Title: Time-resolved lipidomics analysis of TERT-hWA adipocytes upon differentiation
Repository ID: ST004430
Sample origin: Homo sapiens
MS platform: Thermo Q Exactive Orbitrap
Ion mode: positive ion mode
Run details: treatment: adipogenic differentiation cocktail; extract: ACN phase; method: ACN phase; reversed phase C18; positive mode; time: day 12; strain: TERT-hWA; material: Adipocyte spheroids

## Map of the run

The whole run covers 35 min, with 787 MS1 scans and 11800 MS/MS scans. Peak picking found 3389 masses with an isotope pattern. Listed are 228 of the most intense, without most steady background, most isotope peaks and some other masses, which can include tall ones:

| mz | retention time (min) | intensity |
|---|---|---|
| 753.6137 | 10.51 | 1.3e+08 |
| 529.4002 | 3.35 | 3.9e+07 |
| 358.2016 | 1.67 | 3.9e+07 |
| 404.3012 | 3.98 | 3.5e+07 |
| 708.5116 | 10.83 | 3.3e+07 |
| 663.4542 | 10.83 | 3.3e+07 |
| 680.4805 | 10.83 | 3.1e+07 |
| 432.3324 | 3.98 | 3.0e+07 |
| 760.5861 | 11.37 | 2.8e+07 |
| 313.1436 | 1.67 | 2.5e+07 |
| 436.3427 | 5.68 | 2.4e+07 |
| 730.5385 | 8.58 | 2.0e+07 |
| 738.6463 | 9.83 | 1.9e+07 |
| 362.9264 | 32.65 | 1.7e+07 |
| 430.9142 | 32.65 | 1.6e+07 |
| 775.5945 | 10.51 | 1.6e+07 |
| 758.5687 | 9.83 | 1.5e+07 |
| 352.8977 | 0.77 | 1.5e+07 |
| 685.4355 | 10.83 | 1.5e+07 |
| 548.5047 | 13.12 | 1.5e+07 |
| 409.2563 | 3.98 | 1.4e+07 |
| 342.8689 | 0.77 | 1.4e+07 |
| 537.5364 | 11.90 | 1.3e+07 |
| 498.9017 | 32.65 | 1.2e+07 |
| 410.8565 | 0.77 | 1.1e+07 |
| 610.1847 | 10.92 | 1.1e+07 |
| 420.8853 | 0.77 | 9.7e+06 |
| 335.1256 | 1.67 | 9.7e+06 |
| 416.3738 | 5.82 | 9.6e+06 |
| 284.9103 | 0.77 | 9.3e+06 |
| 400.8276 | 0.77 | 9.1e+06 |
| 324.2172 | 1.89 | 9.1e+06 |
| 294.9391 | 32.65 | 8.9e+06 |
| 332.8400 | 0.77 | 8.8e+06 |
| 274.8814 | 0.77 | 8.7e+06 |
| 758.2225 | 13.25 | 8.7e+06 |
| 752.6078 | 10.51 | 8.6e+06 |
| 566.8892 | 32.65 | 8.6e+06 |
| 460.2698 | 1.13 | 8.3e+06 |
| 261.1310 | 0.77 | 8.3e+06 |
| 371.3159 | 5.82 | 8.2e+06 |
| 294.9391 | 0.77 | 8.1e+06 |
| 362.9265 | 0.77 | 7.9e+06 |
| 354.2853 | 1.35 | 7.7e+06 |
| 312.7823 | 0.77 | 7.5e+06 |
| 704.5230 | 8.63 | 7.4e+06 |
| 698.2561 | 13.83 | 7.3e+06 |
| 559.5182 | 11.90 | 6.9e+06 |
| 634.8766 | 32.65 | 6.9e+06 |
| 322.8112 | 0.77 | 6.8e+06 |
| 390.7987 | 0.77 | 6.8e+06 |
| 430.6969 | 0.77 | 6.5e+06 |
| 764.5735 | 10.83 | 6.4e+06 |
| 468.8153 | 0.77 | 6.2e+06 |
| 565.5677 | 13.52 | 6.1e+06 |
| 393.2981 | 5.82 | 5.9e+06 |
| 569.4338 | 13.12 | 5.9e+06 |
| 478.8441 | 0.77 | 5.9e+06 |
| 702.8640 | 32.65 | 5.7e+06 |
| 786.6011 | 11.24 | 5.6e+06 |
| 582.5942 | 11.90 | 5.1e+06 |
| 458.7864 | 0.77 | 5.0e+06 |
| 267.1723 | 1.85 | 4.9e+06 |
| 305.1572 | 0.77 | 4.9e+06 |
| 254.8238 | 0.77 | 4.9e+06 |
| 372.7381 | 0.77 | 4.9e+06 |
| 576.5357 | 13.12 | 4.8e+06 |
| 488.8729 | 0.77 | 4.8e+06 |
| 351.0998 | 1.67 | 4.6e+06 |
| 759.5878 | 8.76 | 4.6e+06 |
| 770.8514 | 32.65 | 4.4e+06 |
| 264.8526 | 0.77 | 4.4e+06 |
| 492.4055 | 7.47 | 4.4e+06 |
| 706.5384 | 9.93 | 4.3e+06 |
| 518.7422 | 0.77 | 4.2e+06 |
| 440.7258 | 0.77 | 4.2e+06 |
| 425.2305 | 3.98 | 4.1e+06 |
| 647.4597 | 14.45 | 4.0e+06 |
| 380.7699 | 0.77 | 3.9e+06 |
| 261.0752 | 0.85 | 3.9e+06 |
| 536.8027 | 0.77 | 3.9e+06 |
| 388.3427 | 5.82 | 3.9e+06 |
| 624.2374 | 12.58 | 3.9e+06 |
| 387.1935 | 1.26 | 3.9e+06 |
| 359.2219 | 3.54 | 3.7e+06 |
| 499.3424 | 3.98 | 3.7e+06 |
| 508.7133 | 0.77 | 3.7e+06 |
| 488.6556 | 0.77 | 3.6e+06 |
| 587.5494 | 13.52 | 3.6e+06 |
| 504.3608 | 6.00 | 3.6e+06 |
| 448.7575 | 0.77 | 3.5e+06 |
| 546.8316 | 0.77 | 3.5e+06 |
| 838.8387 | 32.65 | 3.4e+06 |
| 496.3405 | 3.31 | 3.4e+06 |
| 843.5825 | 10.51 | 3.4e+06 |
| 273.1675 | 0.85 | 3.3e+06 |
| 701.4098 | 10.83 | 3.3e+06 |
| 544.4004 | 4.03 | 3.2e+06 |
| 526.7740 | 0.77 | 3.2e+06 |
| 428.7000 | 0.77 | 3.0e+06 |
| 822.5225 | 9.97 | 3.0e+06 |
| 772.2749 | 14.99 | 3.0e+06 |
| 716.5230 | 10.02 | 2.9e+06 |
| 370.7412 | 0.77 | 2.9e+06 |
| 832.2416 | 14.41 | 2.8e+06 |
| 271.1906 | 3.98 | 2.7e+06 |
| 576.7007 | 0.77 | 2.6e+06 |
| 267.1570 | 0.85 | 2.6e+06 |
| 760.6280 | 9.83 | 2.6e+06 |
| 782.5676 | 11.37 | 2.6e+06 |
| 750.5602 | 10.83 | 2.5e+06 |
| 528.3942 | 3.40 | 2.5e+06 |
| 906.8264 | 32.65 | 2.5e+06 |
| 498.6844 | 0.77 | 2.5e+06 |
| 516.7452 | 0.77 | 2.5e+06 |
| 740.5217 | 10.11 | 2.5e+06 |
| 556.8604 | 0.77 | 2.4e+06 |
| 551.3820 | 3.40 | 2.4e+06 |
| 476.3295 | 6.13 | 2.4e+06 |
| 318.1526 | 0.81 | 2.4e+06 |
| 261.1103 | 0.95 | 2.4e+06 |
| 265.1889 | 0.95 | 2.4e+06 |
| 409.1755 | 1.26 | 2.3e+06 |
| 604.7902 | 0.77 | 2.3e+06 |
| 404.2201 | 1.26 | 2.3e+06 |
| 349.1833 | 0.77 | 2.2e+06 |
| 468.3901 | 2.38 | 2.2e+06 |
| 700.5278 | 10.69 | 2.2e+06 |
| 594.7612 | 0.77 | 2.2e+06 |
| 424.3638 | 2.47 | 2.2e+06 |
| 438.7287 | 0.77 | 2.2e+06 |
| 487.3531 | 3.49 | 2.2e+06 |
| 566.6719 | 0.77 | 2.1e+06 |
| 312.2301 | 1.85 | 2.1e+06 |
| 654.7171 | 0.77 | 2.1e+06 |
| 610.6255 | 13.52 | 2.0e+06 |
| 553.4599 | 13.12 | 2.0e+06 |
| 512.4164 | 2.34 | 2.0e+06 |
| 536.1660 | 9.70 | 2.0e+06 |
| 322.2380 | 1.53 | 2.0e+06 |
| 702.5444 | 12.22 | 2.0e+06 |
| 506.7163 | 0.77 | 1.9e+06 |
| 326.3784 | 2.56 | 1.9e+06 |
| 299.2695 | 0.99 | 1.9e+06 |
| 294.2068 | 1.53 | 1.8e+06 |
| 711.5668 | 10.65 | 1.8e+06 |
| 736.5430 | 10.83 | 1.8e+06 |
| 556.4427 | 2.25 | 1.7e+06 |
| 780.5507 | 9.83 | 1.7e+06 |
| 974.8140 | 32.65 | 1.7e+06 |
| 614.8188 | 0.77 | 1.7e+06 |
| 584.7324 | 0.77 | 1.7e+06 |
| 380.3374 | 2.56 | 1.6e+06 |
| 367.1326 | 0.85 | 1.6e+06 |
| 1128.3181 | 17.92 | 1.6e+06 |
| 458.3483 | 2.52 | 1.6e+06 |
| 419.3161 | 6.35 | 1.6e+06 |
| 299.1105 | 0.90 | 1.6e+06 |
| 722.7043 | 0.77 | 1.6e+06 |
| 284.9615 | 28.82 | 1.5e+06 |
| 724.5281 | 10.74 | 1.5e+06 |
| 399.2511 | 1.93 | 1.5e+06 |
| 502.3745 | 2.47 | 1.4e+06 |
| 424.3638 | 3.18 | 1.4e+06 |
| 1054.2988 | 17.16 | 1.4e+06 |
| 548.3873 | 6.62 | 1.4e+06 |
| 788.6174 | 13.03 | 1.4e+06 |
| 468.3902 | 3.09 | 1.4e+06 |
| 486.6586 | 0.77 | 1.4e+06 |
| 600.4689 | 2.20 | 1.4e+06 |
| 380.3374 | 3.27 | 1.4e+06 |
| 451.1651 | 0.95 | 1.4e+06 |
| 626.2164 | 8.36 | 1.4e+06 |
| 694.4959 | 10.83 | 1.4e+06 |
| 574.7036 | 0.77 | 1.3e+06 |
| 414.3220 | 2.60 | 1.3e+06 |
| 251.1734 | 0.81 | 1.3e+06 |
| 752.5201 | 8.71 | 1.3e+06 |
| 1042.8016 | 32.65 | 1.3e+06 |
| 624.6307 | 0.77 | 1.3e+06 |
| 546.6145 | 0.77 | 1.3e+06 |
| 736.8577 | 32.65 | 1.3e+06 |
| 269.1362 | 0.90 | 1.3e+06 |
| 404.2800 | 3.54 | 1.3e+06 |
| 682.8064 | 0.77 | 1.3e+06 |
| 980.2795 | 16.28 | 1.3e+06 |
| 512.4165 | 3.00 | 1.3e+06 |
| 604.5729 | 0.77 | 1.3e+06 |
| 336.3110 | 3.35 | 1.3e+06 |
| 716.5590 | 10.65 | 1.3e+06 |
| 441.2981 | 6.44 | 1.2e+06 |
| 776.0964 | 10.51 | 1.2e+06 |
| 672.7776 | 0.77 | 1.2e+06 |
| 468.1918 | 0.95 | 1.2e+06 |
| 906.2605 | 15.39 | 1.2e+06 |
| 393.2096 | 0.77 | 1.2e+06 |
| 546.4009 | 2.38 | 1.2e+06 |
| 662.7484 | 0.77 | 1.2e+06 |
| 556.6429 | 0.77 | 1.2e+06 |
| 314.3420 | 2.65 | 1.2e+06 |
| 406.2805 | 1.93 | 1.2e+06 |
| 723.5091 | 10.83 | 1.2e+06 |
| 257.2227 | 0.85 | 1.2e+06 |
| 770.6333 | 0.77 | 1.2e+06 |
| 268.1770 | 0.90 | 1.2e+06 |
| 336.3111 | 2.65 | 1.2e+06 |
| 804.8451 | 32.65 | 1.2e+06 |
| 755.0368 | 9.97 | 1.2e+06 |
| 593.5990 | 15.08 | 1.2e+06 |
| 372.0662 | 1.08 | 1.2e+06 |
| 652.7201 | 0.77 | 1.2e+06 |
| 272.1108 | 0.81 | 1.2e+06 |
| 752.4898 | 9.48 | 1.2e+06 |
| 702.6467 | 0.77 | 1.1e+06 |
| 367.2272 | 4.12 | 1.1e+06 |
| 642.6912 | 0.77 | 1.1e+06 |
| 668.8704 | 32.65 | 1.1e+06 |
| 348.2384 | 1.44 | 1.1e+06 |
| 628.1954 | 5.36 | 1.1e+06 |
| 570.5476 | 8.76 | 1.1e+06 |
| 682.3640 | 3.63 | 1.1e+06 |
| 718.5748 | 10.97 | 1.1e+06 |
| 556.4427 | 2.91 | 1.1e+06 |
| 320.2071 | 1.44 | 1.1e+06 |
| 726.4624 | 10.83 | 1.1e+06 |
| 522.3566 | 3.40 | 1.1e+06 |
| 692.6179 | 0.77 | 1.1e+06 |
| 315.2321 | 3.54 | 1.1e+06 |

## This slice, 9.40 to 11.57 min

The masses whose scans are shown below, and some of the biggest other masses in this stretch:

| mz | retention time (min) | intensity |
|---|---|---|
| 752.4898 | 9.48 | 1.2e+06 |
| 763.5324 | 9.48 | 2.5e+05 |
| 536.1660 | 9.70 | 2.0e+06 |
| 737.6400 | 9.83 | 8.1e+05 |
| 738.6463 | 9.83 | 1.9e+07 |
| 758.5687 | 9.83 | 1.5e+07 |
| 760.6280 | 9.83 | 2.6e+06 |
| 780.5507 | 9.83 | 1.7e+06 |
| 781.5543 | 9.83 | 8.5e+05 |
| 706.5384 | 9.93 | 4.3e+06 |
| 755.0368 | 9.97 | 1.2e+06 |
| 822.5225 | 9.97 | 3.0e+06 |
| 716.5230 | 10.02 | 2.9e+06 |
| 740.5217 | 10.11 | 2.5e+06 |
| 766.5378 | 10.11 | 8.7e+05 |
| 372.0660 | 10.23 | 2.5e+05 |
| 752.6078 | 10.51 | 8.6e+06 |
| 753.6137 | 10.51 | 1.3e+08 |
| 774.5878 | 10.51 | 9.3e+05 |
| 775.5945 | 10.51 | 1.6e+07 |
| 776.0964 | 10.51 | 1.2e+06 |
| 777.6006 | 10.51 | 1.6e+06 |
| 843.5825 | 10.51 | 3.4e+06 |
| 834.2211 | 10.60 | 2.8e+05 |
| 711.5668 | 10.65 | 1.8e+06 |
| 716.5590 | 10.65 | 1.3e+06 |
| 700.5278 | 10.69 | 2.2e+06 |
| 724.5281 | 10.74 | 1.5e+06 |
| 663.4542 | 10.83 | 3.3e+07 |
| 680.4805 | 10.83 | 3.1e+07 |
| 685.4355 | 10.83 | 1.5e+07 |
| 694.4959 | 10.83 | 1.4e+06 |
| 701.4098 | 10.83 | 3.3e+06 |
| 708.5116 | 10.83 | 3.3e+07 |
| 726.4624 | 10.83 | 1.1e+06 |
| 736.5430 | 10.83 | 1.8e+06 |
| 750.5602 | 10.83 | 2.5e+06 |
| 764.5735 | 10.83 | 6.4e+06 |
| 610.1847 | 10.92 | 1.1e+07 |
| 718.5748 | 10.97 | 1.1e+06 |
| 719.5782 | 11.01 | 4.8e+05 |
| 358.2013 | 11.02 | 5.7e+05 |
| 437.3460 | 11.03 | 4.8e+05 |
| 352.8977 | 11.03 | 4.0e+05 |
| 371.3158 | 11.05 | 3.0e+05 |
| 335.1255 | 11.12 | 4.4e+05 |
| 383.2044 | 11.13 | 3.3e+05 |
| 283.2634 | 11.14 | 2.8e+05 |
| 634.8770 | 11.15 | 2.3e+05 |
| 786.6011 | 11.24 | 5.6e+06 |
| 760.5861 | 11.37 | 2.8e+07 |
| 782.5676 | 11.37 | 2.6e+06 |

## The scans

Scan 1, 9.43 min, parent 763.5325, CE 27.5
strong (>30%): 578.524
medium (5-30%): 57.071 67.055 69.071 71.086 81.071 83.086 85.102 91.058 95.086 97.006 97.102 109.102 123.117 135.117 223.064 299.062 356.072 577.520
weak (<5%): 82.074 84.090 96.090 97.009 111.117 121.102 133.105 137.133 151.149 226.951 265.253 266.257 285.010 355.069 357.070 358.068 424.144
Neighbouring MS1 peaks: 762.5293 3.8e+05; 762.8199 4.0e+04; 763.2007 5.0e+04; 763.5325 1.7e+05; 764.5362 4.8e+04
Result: Composition C40H77NO10P+; not identified further. What was isolated is the M+1 isotope of that ion.

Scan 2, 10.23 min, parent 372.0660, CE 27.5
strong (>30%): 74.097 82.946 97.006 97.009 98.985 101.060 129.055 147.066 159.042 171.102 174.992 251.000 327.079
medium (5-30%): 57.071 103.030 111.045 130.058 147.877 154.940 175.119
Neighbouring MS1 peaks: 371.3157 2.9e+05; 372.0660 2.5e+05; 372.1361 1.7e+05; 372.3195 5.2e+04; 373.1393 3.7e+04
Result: By mass alone: 171.102 C9H15O3+, 147.066 C6H11O4+, 129.055 C6H9O3+, 111.045 C6H7O2+, 101.060 C5H9O2+, 74.097 C4H12N+. The spectrum may be mixed.

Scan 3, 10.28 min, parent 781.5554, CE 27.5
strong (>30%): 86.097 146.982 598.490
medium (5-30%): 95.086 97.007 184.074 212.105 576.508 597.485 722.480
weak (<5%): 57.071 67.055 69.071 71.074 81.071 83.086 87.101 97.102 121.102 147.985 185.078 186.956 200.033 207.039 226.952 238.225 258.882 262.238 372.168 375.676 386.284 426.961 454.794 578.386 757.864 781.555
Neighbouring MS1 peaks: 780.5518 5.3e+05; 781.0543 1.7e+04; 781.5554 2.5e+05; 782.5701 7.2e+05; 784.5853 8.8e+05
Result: [M+Na]+ of PC 34:2, C42H80NO8P. What was isolated is the M+1 isotope of that ion.

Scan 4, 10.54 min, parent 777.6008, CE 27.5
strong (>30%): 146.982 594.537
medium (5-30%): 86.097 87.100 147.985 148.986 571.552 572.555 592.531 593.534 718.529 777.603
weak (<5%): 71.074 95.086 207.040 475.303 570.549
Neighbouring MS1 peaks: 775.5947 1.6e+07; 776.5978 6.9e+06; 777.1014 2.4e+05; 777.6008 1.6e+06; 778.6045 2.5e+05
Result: Precursor loses C3H9N to 718.529. By mass alone: 86.097 C5H12N+. Commonly read as 86.097 (leucine or isoleucine immonium), though other structures fit.

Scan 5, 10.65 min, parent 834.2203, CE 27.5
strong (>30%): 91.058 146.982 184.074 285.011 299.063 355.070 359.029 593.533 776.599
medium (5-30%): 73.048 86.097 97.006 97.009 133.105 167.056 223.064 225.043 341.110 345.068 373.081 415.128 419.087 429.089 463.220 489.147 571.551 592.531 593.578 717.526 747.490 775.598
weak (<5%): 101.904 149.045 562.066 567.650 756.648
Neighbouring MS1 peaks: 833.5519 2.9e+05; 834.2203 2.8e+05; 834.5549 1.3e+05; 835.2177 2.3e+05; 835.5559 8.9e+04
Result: Likely siloxane background ion. A better scan would help confirm this.

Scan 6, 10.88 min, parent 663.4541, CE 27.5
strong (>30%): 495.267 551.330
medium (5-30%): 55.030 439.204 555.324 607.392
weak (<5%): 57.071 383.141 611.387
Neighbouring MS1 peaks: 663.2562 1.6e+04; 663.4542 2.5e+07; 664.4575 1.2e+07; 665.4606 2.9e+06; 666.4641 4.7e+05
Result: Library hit: Tris(2,4-di-tert-butylphenyl)phosphate; C42H63O4P; [M+H]+; CC(C)(C)c1ccc(OP(=O)(Oc2ccc(C(C)(C)C)cc2C(C)(C)C)Oc2ccc(C(C)(C)C)cc2C(C)(C)C)c(C(C)(C)C)c1. Belongs to Organic acids and derivatives > Organic phosphoric acids and derivatives.
Annotated peaks: 607.392 C38H56O4P+ loss of C4H8 | 551.330 C34H48O4P+ | 495.267 C30H40O4P+ | 439.204 C26H32O4P+ | 383.141 C22H24O4P+

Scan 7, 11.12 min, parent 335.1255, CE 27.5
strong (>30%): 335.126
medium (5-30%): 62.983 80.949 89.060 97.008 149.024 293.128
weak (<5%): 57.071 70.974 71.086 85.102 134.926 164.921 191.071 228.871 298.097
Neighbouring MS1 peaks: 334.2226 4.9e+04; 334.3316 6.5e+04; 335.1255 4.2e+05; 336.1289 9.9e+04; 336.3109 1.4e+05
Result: Composition C19H20NaO4+; not identified further. This ion alone may not settle the call.

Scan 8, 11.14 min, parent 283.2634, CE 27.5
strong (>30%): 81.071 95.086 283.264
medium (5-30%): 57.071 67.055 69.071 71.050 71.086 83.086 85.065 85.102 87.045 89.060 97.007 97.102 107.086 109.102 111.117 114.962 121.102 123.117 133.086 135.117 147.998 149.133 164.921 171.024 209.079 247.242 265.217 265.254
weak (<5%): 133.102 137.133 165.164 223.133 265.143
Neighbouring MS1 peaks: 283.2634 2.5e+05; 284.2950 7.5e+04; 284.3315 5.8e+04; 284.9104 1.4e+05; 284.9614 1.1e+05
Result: Ion C18H35O2+, likely [M+H]+ of C18H34O2; structure open.
Annotated peaks: 283.264 precursor | 265.254 C18H33O+ loss of H2O | 247.242 C18H31+ loss of 2 H2O | 165.164 C12H21+ | 149.133 C11H17+ | 137.133 C10H17+ | 135.117 C10H15+ | 133.102 C10H13+ | 123.117 C9H15+ | 121.102 C9H13+ | 111.117 C8H15+ | 109.102 C8H13+ | 107.086 C8H11+ | 97.102 C7H13+ | 95.086 C7H11+ | 87.045 C4H7O2+ | 85.102 C6H13+ | 85.065 C5H9O+ | 83.086 C6H11+ | 81.071 C6H9+ | 71.086 C5H11+ | 71.050 C4H7O+ | 69.071 C5H9+ | 67.055 C5H7+ | 57.071 C4H9+

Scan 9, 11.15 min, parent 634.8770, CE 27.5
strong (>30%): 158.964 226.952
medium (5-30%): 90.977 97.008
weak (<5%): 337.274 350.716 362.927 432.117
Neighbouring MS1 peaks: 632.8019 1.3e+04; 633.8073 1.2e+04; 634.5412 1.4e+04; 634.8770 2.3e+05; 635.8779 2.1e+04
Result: Likely salt cluster ion.

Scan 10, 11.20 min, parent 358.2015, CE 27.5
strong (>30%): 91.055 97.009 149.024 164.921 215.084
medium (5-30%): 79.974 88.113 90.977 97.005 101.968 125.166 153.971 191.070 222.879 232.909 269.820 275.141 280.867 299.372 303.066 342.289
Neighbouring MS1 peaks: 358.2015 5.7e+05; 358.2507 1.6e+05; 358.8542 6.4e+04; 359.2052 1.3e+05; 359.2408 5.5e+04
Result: Ion formula probably C21H28NO4+. A better scan would help confirm this. Some main peaks are unassigned, so the spectrum may be mixed.

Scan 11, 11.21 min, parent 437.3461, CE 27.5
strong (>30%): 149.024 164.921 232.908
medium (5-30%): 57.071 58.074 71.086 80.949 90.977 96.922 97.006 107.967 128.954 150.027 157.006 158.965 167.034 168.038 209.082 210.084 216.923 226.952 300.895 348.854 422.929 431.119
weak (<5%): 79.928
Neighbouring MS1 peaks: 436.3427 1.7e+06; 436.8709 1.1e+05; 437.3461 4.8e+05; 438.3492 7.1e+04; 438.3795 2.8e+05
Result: Composition C26H46NO4+; not identified further. What was isolated is the M+1 isotope of that ion.

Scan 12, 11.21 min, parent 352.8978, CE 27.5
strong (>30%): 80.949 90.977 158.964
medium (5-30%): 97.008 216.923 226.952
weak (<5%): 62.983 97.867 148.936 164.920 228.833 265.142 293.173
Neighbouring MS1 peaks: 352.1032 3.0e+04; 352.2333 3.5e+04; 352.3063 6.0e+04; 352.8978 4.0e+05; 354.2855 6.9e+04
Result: Likely inorganic or metal-containing ion.

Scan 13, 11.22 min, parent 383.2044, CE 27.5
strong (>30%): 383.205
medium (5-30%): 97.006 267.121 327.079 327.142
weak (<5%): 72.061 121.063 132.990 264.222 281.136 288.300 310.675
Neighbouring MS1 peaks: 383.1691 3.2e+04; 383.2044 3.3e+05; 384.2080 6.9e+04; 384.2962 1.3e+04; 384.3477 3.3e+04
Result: [M+Na]+ of C18H32O7; best candidate, uncertain: Tributyl citrate, CCCCOC(=O)CC(O)(CC(=O)OCCCC)C(=O)OCCCC. Likely class: Carboxylic acids and derivatives.
Chance of each structure for C18H32O7 [M+Na]+: Tributyl citrate, CCCCOC(=O)CC(O)(CC(=O)OCCCC)C(=O)OCCCC: 0.56 | tris(2-methylpropyl) 2-hydroxypropane-1,2,3-tricarboxylate, CC(C)COC(=O)CC(O)(CC(=O)OCC(C)C)C(=O)OCC(C)C: 0.07 | something else: 0.37
Annotated peaks: 383.205 precursor | 327.142 C14H24NaO7+ loss of C4H8 | 281.136 C13H22NaO5+ | 267.121 C12H20NaO5+ | 121.063 C6H10NaO+

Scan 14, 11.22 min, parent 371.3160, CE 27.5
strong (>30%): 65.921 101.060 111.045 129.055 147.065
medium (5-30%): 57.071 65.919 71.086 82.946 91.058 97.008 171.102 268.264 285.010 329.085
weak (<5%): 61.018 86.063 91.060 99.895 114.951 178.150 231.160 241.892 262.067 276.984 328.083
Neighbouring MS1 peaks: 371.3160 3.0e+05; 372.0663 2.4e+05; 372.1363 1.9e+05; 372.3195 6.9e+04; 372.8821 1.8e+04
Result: Likely Di(2-ethylhexyl) adipate, CCCCC(CC)COC(=O)CCCCC(=O)OCC(CC)CCCC (C22H42O4, [M+H]+). Likely class: Fatty Acyls.
Chance of each structure for C22H42O4 [M+H]+: Di(2-ethylhexyl) adipate, CCCCC(CC)COC(=O)CCCCC(=O)OCC(CC)CCCC: 0.86 | something else: 0.14
Annotated peaks: 231.160 C12H23O4+ | 171.102 C9H15O3+ | 147.065 C6H11O4+ | 129.055 C6H9O3+ | 111.045 C6H7O2+ | 101.060 C5H9O2+ | 71.086 C5H11+ | 57.071 C4H9+ from *CCCC

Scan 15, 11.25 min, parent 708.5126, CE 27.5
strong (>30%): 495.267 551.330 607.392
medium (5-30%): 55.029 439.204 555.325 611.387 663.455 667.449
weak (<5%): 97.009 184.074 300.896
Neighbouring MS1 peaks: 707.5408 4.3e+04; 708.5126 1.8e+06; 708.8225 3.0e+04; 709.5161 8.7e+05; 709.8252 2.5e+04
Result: Formula candidates: C44H71NO4P+ 0.51. Top candidate: [M+H]+ of C44H70NO4P. If C44H71NO4P+: assigned ions: 663.455 C42H64O4P+, 607.392 C38H56O4P+, 551.330 C34H48O4P+, 495.267 C30H40O4P+, 439.204 C26H32O4P+. Precursor loses C2H7N to 663.455.

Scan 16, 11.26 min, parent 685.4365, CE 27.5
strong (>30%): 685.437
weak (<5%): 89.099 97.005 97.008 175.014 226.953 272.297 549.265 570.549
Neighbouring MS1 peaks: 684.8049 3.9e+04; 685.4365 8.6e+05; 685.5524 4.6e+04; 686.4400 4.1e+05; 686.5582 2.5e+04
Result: This mass peaks at the same time as that of scan 6, and the two masses fit one molecule, C42H63O4P, as [M+H]+ there and [M+Na]+ here. The ion is then C42H63NaO4P+.

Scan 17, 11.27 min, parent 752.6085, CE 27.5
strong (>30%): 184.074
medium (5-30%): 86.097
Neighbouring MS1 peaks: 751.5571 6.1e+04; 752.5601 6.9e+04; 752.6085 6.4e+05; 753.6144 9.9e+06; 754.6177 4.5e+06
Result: By mass alone: 86.097 C5H12N+.

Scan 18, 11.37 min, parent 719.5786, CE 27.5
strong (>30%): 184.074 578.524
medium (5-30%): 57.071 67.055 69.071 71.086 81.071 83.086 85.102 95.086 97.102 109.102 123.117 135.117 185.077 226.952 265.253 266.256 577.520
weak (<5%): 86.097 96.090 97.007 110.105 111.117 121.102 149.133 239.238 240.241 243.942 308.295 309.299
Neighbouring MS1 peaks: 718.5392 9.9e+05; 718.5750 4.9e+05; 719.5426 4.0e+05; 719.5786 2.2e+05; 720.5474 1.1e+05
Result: Composition C40H81NO7P+; not identified further. Likely class: Glycerophospholipids. What was isolated is the M+1 isotope of that ion. The spectrum may be mixed.

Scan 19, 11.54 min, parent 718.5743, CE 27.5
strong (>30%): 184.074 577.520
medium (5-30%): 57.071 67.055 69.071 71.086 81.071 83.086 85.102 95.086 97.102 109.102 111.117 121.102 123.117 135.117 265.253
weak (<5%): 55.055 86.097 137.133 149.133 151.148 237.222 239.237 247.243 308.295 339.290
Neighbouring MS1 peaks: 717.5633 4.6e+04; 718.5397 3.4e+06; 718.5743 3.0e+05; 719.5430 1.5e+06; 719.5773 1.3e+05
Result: Ion formula probably C40H81NO7P+. Likely class: Glycerophospholipids. A better scan would help confirm this. The spectrum may be mixed.
Annotated peaks: 577.520 C37H69O4+ | 265.253 C18H33O+ | 239.237 C16H31O+ | 184.074 C5H15NO4P+ | 135.117 C10H15+ | 123.117 C9H15+ | 121.102 C9H13+ | 111.117 C8H15+ | 109.102 C8H13+ | 97.102 C7H13+ | 95.086 C7H11+ | 85.102 C6H13+ | 83.086 C6H11+ | 81.071 C6H9+ | 71.086 C5H11+ | 69.071 C5H9+ | 67.055 C5H7+ | 57.071 C4H9+

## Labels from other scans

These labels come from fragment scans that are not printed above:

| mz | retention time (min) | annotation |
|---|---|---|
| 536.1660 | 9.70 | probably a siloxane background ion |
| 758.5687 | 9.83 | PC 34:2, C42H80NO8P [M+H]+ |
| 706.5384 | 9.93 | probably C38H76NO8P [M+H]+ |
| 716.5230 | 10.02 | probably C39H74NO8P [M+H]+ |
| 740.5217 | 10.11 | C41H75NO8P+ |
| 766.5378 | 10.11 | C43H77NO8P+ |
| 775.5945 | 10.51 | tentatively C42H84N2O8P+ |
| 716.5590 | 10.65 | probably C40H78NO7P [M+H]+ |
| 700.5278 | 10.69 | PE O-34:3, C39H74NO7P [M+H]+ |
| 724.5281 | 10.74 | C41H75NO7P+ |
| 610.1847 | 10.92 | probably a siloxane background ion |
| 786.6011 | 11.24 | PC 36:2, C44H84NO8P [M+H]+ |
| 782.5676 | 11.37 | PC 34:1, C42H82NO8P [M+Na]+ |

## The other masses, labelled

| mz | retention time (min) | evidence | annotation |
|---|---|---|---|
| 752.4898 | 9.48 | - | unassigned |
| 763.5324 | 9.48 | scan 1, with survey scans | probably an isotope peak of 762.5292 |
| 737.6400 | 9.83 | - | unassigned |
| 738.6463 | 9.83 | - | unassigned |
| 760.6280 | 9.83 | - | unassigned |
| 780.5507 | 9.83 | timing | probably [M+Na]+ of the molecule that gives 758.5687 (PC 34:2) |
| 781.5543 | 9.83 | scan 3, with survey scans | probably an isotope peak of 780.5507 |
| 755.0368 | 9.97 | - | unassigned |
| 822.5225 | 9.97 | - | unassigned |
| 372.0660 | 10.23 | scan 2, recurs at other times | unassigned (perhaps background, or a peak's tail) |
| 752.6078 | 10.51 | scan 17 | unassigned |
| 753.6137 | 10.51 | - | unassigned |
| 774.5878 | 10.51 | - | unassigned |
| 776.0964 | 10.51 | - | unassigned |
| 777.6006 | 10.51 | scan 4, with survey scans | probably an isotope peak of 775.5945 |
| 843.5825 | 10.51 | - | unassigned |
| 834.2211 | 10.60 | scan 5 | probably a siloxane background ion |
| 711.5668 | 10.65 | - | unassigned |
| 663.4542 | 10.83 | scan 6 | putatively Tris(2,4-di-tert-butylphenyl)phosphate, C42H63O4P [M+H]+, usually a lab contaminant |
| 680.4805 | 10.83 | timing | probably [M+NH4]+ of the molecule that gives 663.4542 (putatively Tris(2,4-di-tert-butylphenyl)phosphate), usually a lab contaminant |
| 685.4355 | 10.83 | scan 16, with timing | probably [M+Na]+ of the molecule that gives 663.4542 (putatively Tris(2,4-di-tert-butylphenyl)phosphate), usually a lab contaminant |
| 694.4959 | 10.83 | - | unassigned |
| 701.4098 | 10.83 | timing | probably [M+K]+ of the molecule that gives 663.4542 (putatively Tris(2,4-di-tert-butylphenyl)phosphate), usually a lab contaminant |
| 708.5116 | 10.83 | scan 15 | unassigned |
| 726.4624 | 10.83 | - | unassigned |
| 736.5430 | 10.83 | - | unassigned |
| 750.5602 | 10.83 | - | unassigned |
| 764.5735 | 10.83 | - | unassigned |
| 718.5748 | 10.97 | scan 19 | tentatively C40H81NO7P+ (the spectrum may be mixed) |
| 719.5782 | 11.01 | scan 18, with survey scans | probably an isotope peak of 718.5748 |
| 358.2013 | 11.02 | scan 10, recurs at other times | tentatively C21H28NO4+ (the spectrum may be mixed) (perhaps background, or a peak's tail) |
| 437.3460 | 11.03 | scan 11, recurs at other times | perhaps an isotope peak of C26H46NO4+ (perhaps background, or a peak's tail) |
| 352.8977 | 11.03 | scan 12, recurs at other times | probably an inorganic or metal-containing ion (perhaps background, or a peak's tail) |
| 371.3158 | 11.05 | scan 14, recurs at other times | likely Di(2-ethylhexyl) adipate, C22H42O4 [M+H]+, usually a lab contaminant (perhaps background, or a peak's tail) |
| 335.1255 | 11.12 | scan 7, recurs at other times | probably C19H20NaO4+ (perhaps background, or a peak's tail) |
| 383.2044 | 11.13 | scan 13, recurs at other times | tentatively Tributyl citrate, C18H32O7 [M+Na]+, usually a lab contaminant (perhaps background, or a peak's tail) |
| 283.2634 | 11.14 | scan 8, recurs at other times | probably C18H34O2 [M+H]+ (perhaps background, or a peak's tail) |
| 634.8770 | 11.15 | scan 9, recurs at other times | probably a salt cluster ion (perhaps background, or a peak's tail) |
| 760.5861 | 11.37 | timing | probably [M+H]+ of the molecule that gives 782.5676 (PC 34:1) |

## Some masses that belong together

- At 9.83 min, 2 masses probably come from one molecule, PC 34:2 (C42H80NO8P): 758.5687 [M+H]+ and 780.5507 [M+Na]+.
- At 10.83 min, 4 masses probably come from one molecule, putatively Tris(2,4-di-tert-butylphenyl)phosphate (C42H63O4P), usually a lab contaminant: 663.4542 [M+H]+, 685.4355 [M+Na]+, 680.4805 [M+NH4]+ and 701.4098 [M+K]+.
- At 11.37 min, 2 masses probably come from one molecule, PC 34:1 (C42H82NO8P): 782.5676 [M+Na]+ and 760.5861 [M+H]+.